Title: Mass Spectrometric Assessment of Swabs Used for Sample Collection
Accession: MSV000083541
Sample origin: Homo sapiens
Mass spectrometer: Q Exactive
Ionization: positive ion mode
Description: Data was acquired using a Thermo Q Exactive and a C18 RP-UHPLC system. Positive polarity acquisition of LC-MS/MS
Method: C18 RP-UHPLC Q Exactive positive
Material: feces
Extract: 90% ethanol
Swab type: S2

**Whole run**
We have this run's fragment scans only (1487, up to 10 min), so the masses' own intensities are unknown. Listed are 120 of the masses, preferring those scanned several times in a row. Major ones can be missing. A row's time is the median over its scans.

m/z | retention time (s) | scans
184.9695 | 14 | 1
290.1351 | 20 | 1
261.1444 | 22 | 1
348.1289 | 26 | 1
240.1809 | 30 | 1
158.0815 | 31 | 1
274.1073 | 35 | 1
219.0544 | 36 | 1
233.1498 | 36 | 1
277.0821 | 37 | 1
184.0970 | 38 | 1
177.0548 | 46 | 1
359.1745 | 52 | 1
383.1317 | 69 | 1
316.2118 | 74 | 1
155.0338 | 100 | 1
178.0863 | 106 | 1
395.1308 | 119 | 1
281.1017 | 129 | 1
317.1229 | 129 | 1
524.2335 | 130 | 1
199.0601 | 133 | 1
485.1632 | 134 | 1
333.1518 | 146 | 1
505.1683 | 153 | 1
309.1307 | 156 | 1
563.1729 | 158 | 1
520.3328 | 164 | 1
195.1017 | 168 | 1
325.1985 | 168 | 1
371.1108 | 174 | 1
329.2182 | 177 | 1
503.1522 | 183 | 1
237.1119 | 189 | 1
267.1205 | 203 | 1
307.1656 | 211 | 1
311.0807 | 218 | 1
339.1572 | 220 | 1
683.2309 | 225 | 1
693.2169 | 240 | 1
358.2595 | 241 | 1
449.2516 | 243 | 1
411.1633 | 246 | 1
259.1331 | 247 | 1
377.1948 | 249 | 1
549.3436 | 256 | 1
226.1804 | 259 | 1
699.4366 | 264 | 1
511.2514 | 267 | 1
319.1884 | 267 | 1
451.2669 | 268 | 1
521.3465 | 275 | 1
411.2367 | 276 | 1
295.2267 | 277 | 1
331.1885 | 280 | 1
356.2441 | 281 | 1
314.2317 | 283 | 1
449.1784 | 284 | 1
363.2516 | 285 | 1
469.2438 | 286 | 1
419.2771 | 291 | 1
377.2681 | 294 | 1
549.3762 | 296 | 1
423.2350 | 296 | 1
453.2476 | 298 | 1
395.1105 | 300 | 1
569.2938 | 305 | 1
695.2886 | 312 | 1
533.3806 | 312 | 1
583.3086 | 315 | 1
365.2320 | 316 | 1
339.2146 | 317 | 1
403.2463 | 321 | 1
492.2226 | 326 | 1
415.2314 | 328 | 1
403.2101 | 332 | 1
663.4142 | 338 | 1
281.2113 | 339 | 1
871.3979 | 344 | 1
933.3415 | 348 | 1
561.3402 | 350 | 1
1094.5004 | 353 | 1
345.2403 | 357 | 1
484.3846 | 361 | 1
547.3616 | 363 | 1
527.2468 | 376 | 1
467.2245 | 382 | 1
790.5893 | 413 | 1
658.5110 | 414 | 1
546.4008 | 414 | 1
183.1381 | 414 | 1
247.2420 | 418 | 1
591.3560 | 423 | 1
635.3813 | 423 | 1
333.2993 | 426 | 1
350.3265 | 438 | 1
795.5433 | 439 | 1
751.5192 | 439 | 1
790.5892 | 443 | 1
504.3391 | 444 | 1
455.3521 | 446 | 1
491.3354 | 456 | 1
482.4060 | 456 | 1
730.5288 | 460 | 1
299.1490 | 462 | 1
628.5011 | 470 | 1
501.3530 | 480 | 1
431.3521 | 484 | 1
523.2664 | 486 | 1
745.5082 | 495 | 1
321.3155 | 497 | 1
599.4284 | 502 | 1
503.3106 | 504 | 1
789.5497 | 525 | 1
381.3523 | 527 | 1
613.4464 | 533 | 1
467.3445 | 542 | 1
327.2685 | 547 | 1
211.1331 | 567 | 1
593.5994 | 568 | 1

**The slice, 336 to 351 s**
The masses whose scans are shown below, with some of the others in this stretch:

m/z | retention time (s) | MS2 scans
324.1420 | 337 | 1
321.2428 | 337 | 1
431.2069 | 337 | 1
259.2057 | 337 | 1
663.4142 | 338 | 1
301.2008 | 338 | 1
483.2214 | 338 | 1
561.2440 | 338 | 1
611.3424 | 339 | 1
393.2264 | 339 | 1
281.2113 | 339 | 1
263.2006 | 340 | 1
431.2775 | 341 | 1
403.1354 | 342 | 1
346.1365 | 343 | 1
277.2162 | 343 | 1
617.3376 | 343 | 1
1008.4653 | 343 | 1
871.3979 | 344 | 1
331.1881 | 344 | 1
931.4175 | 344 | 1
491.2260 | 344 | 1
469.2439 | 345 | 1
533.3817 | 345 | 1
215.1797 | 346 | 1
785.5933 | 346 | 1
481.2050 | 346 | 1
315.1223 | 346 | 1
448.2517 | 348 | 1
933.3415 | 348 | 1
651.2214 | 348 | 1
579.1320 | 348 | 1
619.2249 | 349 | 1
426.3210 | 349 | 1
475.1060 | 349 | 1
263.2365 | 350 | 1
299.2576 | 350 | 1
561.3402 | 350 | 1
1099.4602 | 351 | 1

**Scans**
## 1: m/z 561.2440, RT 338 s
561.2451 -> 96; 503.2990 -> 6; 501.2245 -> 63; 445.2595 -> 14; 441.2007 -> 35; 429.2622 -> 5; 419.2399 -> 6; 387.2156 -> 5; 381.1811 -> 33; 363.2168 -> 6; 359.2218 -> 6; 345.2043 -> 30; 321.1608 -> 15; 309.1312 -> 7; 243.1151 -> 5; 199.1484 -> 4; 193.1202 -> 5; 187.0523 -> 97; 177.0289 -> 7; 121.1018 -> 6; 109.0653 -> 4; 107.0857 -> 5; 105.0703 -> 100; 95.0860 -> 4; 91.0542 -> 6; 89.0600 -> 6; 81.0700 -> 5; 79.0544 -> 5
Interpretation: Losses from the precursor: C2H4O2 to 501.2245, C6H12O6 to 381.1811. Small ions: 121.1018 C9H13+, 107.0857 C8H11+, 105.0703 C8H9+, 91.0542 C7H7+, 89.0600 C4H9O2+.

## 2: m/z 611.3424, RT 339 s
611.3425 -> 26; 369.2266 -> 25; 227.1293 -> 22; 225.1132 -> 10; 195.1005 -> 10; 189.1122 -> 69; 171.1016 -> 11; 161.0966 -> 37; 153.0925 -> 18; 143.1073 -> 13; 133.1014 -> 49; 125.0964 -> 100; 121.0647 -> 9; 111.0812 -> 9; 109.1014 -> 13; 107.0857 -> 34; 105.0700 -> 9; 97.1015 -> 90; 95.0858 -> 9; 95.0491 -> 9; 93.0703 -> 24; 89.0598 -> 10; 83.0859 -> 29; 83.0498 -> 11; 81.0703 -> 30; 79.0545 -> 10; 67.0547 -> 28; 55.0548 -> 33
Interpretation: Candidate ion formulas, none certain: C32H51O11+, score 0.77. Top candidate: [M+H]+ of C32H50O11. If C32H51O11+: assigned product ions: 369.2266 C20H33O6+, 225.1132 C12H17O4+, 189.1122 C9H17O4+, 171.1016 C9H15O3+, 161.0966 C11H13O+, 143.1073 C8H15O2+, 133.1014 C10H13+, 125.0964 C8H13O+, 121.0647 C8H9O+, 111.0812 C7H11O+, 109.1014 C8H13+, 107.0857 C8H11+, 105.0700 C8H9+, 97.1015 C7H13+, 95.0858 C7H11+, 95.0491 C6H7O+, 93.0703 C7H9+, 89.0598 C4H9O2+, 83.0859 C6H11+, 83.0498 C5H7O+, 81.0703 C6H9+, 79.0545 C6H7+, 67.0547 C5H7+, 55.0548 C4H7+.

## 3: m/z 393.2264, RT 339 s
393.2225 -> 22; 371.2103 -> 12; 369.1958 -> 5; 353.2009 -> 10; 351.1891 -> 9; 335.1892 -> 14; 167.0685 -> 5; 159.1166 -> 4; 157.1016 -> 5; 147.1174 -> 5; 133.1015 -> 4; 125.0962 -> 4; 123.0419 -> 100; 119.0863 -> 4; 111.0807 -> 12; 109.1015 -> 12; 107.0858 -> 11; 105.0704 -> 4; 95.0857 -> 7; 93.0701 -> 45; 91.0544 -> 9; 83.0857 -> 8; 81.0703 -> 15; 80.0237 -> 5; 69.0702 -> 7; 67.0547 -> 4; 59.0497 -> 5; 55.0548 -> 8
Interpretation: Ion formula probably C22H33O6+.

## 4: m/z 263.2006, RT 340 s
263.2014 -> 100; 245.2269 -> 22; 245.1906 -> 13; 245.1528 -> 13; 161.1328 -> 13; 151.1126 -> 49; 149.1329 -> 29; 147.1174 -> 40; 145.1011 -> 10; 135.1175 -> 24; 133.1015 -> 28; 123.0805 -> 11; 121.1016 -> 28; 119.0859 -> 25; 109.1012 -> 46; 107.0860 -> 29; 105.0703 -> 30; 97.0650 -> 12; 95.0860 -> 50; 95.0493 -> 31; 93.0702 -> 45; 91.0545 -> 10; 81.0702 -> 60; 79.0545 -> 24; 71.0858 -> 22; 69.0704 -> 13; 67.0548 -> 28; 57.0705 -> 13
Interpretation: Composition C17H27O2+; not identified further.
Peak assignments: 57.0705 C4H9+ | 67.0548 C5H7+ | 69.0704 C5H9+ | 71.0858 C5H11+ | 79.0545 C6H7+ | 81.0702 C6H9+ | 91.0545 C7H7+ | 93.0702 C7H9+ | 95.0493 C6H7O+ | 95.0860 C7H11+ | 97.0650 C6H9O+ | 105.0703 C8H9+ | 107.0860 C8H11+ | 109.1012 C8H13+ | 119.0859 C9H11+ | 121.1016 C9H13+ | 123.0805 C8H11O+ | 133.1015 C10H13+ | 135.1175 C10H15+ | 145.1011 C11H13+ | 147.1174 C11H15+ | 149.1329 C11H17+ | 151.1126 C10H15O+ | 161.1328 C12H17+ | 245.1906 C17H25O+ (H2O lost) | 263.2014 C17H27O2+ (precursor)

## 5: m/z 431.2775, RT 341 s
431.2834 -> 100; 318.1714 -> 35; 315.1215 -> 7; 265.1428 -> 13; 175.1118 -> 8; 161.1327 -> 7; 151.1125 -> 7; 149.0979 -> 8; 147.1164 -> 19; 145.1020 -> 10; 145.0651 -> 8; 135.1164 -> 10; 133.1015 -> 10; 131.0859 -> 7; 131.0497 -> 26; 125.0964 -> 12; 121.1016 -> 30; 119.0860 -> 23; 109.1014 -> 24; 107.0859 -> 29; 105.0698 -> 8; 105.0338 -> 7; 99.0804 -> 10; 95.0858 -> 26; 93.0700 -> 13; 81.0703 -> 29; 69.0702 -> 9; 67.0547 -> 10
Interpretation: Small ions: 161.1327 C12H17+, 151.1125 C10H15O+, 147.1164 C11H15+, 145.1020 C11H13+, 135.1164 C10H15+, 133.1015 C10H13+, 131.0859 C10H11+, 125.0964 C8H13O+, 121.1016 C9H13+, 119.0860 C9H11+, 109.1014 C8H13+, 107.0859 C8H11+, 105.0698 C8H9+, 95.0858 C7H11+, 93.0700 C7H9+, 81.0703 C6H9+, 69.0702 C5H9+, 67.0547 C5H7+.

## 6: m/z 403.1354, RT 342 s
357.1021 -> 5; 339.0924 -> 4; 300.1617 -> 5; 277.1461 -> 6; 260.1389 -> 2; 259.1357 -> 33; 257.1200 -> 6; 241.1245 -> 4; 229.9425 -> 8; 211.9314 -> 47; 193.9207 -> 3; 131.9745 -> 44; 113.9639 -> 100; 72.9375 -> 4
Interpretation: Reads as iron adduct ion (FeC16H31N2O4S+).

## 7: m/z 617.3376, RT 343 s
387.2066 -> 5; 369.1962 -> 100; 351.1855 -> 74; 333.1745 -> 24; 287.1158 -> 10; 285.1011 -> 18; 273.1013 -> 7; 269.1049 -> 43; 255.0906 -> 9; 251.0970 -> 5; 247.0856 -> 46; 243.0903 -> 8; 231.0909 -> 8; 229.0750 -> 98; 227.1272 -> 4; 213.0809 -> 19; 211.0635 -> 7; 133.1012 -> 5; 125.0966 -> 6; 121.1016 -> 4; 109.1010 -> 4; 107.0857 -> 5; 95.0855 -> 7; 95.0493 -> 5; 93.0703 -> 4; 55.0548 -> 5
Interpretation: Small ions: 133.1012 C10H13+, 125.0966 C8H13O+, 107.0857 C8H11+, 95.0855 C7H11+, 95.0493 C6H7O+.

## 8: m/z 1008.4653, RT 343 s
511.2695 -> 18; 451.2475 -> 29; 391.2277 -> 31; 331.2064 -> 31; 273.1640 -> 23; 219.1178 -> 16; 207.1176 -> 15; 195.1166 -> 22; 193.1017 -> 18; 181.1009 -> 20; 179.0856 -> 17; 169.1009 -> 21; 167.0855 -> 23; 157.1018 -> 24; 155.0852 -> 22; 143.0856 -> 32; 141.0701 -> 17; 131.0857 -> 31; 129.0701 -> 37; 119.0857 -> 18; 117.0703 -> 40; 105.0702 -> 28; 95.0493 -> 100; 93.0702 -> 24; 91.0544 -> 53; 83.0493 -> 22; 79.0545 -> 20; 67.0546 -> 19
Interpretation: Small ions: 169.1009 C13H13+, 157.1018 C12H13+, 155.0852 C12H11+, 143.0856 C11H11+, 141.0701 C11H9+, 131.0857 C10H11+, 129.0701 C10H9+, 119.0857 C9H11+, 117.0703 C9H9+, 105.0702 C8H9+, 95.0493 C6H7O+, 93.0702 C7H9+, 91.0544 C7H7+, 83.0493 C5H7O+, 79.0545 C6H7+, 67.0546 C5H7+. Commonly read as 91.0544 (benzyl or tropylium), though other structures fit.

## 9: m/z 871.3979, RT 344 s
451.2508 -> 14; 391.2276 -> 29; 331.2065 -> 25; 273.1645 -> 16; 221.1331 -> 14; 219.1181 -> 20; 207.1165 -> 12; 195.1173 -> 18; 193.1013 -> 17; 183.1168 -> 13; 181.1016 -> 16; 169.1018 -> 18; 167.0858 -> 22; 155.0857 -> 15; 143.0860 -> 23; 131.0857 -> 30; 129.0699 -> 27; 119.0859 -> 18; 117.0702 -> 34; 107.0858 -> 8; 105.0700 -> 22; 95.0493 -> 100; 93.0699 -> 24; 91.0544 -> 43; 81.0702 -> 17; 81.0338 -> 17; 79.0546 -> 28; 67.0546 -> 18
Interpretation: Small ions: 169.1018 C13H13+, 155.0857 C12H11+, 143.0860 C11H11+, 131.0857 C10H11+, 129.0699 C10H9+, 119.0859 C9H11+, 117.0702 C9H9+, 107.0858 C8H11+, 105.0700 C8H9+, 95.0493 C6H7O+, 93.0699 C7H9+, 91.0544 C7H7+, 81.0702 C6H9+, 81.0338 C5H5O+, 79.0546 C6H7+, 67.0546 C5H7+. Commonly read as 91.0544 (benzyl or tropylium), though other structures fit.

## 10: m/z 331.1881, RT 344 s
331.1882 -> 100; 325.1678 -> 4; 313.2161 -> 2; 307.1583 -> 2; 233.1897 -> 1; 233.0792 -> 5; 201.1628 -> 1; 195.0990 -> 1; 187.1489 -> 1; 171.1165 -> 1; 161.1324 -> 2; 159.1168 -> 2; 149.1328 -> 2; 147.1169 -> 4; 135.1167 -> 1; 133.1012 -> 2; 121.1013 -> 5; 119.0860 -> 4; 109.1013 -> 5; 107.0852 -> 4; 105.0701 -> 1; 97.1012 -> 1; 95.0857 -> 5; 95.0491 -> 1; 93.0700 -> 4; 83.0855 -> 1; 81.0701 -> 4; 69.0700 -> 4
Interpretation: Ion formula probably C18H28NaO4+. This scan alone may not settle the call.
Peak assignments: 69.0700 C5H9+ | 81.0701 C6H9+ | 83.0855 C6H11+ | 93.0700 C7H9+ | 95.0491 C6H7O+ | 95.0857 C7H11+ | 97.1012 C7H13+ | 105.0701 C8H9+ | 107.0852 C8H11+ | 109.1013 C8H13+ | 119.0860 C9H11+ | 121.1013 C9H13+ | 133.1012 C10H13+ | 135.1167 C10H15+ | 147.1169 C11H15+ | 149.1328 C11H17+ | 159.1168 C12H15+ | 161.1324 C12H17+ | 171.1165 C13H15+ | 187.1489 C14H19+ | 195.0990 C9H16NaO3+ | 233.0792 C11H14NaO4+ (C7H14 lost) | 233.1897 C16H25O+ (C2H3NaO3 lost) | 331.1882 C18H28NaO4+ (precursor)

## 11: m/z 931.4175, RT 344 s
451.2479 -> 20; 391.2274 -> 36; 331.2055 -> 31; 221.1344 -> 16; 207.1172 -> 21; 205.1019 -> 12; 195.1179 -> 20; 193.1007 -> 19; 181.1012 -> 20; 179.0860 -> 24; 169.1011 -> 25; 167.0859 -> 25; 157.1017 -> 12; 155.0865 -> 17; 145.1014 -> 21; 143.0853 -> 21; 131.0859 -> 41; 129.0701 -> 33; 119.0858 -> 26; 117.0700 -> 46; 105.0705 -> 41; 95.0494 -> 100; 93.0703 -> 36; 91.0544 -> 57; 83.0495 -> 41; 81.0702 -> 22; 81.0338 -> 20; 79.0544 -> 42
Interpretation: Small ions: 169.1011 C13H13+, 157.1017 C12H13+, 155.0865 C12H11+, 145.1014 C11H13+, 143.0853 C11H11+, 131.0859 C10H11+, 129.0701 C10H9+, 119.0858 C9H11+, 117.0700 C9H9+, 105.0705 C8H9+, 95.0494 C6H7O+, 93.0703 C7H9+, 91.0544 C7H7+, 83.0495 C5H7O+, 81.0702 C6H9+, 81.0338 C5H5O+, 79.0544 C6H7+. Commonly read as 91.0544 (benzyl or tropylium), though other structures fit.

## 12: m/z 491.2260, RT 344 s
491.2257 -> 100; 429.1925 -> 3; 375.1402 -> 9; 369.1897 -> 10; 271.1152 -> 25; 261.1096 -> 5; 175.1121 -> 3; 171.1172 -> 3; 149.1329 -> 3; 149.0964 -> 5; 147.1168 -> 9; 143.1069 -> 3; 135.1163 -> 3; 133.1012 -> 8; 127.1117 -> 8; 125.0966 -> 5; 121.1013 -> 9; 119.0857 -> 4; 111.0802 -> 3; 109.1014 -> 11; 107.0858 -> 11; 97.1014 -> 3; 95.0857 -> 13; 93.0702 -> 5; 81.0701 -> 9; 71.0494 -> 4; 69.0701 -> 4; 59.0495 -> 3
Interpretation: C24H36NaO9+; most likely C24H36O9 as [M+Na]+. No structure assigned. This scan alone may not settle the call.
Peak assignments: 59.0495 C3H7O+ | 69.0701 C5H9+ | 71.0494 C4H7O+ | 81.0701 C6H9+ | 93.0702 C7H9+ | 95.0857 C7H11+ | 97.1014 C7H13+ | 107.0858 C8H11+ | 109.1014 C8H13+ | 111.0802 C7H11O+ | 119.0857 C9H11+ | 121.1013 C9H13+ | 125.0966 C8H13O+ | 127.1117 C8H15O+ | 133.1012 C10H13+ | 135.1163 C10H15+ | 143.1069 C8H15O2+ | 147.1168 C11H15+ | 149.0964 C10H13O+ | 149.1329 C11H17+ | 171.1172 C13H15+ | 175.1121 C12H15O+ | 261.1096 C13H18NaO4+ | 271.1152 C11H20NaO6+ | 491.2257 C24H36NaO9+ (precursor)

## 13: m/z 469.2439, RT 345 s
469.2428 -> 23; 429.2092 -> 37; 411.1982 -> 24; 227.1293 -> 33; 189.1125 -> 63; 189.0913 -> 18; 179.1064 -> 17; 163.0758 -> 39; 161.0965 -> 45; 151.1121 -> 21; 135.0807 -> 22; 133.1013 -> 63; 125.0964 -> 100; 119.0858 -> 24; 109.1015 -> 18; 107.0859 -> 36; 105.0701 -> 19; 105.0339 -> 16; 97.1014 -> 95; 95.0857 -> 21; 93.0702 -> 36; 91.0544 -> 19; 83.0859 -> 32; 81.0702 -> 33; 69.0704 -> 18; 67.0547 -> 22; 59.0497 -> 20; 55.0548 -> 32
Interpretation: Comes out with scan 12, and the two masses fit one molecule, C24H36O9, as [M+Na]+ there and [M+H]+ here. The ion is then C24H37O9+.
Peak assignments: 55.0548 C4H7+ | 59.0497 C3H7O+ | 67.0547 C5H7+ | 69.0704 C5H9+ | 81.0702 C6H9+ | 83.0859 C6H11+ | 91.0544 C7H7+ | 93.0702 C7H9+ | 95.0857 C7H11+ | 97.1014 C7H13+ | 105.0339 C7H5O+ | 105.0701 C8H9+ | 107.0859 C8H11+ | 109.1015 C8H13+ | 119.0858 C9H11+ | 125.0964 C8H13O+ | 133.1013 C10H13+ | 135.0807 C9H11O+ | 151.1121 C10H15O+ | 161.0965 C11H13O+ | 163.0758 C10H11O2+ | 179.1064 C11H15O2+ | 189.0913 C12H13O2+ | 189.1125 C9H17O4+ | 469.2428 C24H37O9+ (precursor)

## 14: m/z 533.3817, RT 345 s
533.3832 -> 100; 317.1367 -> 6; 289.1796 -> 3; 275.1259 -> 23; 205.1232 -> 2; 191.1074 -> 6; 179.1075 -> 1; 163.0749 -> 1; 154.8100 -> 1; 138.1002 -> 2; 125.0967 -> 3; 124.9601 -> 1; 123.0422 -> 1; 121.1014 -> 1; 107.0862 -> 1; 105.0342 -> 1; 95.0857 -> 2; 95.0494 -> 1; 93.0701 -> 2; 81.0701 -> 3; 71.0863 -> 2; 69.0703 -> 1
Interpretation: Small ions: 125.0967 C8H13O+, 121.1014 C9H13+, 107.0862 C8H11+, 95.0857 C7H11+, 95.0494 C6H7O+, 93.0701 C7H9+, 81.0701 C6H9+, 71.0863 C5H11+, 69.0703 C5H9+.

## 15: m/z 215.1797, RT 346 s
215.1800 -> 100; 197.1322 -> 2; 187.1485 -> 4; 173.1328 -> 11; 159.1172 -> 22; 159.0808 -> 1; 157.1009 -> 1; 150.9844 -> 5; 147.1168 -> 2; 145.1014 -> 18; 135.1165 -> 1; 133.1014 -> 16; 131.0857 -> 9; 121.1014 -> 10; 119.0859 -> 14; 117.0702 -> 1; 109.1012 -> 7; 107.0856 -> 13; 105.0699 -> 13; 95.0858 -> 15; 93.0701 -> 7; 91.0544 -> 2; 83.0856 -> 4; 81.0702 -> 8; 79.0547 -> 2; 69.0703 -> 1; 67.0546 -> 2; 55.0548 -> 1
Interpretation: Composition C16H23+; not identified further.
Peak assignments: 55.0548 C4H7+ | 67.0546 C5H7+ | 69.0703 C5H9+ | 79.0547 C6H7+ | 81.0702 C6H9+ | 83.0856 C6H11+ | 91.0544 C7H7+ | 93.0701 C7H9+ | 95.0858 C7H11+ | 105.0699 C8H9+ | 107.0856 C8H11+ | 109.1012 C8H13+ | 117.0702 C9H9+ (C7H14 lost) | 119.0859 C9H11+ (C7H12 lost) | 121.1014 C9H13+ (C7H10 lost) | 131.0857 C10H11+ (C6H12 lost) | 133.1014 C10H13+ (C6H10 lost) | 135.1165 C10H15+ (C6H8 lost) | 145.1014 C11H13+ (C5H10 lost) | 147.1168 C11H15+ (C5H8 lost) | 157.1009 C12H13+ (C4H10 lost) | 159.1172 C12H15+ (C4H8 lost) | 173.1328 C13H17+ (C3H6 lost) | 187.1485 C14H19+ (C2H4 lost) | 215.1800 C16H23+ (precursor)

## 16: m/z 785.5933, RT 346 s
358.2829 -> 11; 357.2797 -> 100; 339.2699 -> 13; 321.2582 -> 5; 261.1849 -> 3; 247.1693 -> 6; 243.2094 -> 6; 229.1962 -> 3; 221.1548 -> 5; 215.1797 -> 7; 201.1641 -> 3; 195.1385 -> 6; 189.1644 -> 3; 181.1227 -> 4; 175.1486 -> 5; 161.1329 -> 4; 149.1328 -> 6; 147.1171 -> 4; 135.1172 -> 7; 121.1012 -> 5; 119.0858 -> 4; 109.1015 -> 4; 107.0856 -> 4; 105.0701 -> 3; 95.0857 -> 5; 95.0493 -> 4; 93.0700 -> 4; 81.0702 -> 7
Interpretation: Composition C48H81O8+; not identified further. Class: Steroids and steroid derivatives.
Peak assignments: 81.0702 C6H9+ | 95.0857 C7H11+ | 119.0858 C9H11+ | 121.1012 C9H13+ | 135.1172 C10H15+ | 149.1328 C11H17+ | 161.1329 C12H17+ | 175.1486 C13H19+ | 195.1385 C12H19O2+ | 215.1797 C16H23+ | 221.1548 C14H21O2+ | 247.1693 C16H23O2+ | 321.2582 C24H33+ | 339.2699 C24H35O+ | 357.2797 C24H37O2+

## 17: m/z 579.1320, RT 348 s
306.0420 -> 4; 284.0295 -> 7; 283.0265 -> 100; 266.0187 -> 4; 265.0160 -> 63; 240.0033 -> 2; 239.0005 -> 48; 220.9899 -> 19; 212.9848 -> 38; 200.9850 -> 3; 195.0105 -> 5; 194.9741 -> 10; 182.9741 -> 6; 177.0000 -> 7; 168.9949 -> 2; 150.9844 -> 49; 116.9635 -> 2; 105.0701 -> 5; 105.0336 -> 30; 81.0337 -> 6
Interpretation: Candidate ion formulas, none certain: C30H27O10S+, score 0.50. Top candidate: [M+H]+ of C30H26O10S. If C30H27O10S+: fragment formulas: 283.0265 C12H11O6S+, 265.0160 C12H9O5S+, 239.0005 C10H7O5S+, 212.9848 C8H5O5S+, 195.0105 C9H7O3S+, 177.0000 C9H5O2S+, 105.0701 C8H9+, 105.0336 C7H5O+, 81.0337 C5H5O+.

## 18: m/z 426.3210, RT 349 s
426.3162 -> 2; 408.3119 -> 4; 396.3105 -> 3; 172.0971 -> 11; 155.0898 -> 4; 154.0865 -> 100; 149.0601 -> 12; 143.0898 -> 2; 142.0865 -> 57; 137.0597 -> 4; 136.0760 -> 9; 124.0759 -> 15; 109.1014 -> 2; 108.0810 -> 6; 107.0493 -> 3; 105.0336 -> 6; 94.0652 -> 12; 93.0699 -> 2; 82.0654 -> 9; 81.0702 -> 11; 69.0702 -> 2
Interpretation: Ion formula probably C24H44NO5+.
Peak assignments: 81.0702 C6H9+ | 82.0654 C5H8N+ | 94.0652 C6H8N+ | 105.0336 C7H5O+ | 108.0810 C7H10N+ | 124.0759 C7H10NO+ | 136.0760 C8H10NO+ | 142.0865 C7H12NO2+ | 149.0601 C9H9O2+ | 154.0865 C8H12NO2+ | 172.0971 C8H14NO3+ | 408.3119 C24H42NO4+ (H2O lost)

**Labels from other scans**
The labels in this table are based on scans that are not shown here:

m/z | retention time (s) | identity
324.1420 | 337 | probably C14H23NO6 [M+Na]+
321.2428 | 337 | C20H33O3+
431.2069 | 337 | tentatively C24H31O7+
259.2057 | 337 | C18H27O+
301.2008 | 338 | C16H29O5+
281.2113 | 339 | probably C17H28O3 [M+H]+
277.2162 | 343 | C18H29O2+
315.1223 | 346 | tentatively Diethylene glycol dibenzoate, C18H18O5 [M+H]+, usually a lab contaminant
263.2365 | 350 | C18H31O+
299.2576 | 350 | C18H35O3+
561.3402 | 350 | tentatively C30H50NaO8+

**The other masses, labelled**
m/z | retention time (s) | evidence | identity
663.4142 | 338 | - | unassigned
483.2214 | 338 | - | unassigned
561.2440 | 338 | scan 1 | unassigned
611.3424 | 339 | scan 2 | unassigned
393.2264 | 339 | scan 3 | tentatively C22H33O6+
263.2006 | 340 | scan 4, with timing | probably [M+H-H2O]+ of the molecule that gives 281.2113 (C17H28O3)
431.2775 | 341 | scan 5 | unassigned
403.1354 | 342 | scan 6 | probably an iron adduct ion
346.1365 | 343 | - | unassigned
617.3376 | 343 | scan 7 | unassigned
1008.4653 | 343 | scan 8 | unassigned
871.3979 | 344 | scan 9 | unassigned
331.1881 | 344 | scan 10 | tentatively C18H28NaO4+
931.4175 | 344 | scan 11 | unassigned
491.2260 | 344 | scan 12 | probably C24H36O9 [M+Na]+
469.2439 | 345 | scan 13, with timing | probably [M+H]+ of the molecule that gives 491.2260 (C24H36O9)
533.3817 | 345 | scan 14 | unassigned
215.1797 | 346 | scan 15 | C16H23+
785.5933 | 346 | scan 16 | C48H81O8+
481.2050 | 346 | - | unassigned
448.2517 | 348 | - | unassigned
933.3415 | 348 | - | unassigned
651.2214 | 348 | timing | probably [2M+Na]+ of the molecule that gives 315.1223 (tentatively Diethylene glycol dibenzoate), usually a lab contaminant
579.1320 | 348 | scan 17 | unassigned
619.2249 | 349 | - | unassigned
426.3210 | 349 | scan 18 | tentatively C24H44NO5+
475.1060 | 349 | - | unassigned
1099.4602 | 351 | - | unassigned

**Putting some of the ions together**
- At 339 s, 2 masses probably come from one molecule, C17H28O3: 281.2113 [M+H]+ and 263.2006 [M+H-H2O]+.
- At 344 s, 2 masses probably come from one molecule, C24H36O9: 491.2260 [M+Na]+ and 469.2439 [M+H]+.
- At 346 s, 2 masses probably come from one molecule, tentatively Diethylene glycol dibenzoate (C18H18O5), usually a lab contaminant: 315.1223 [M+H]+ and 651.2214 [2M+Na]+.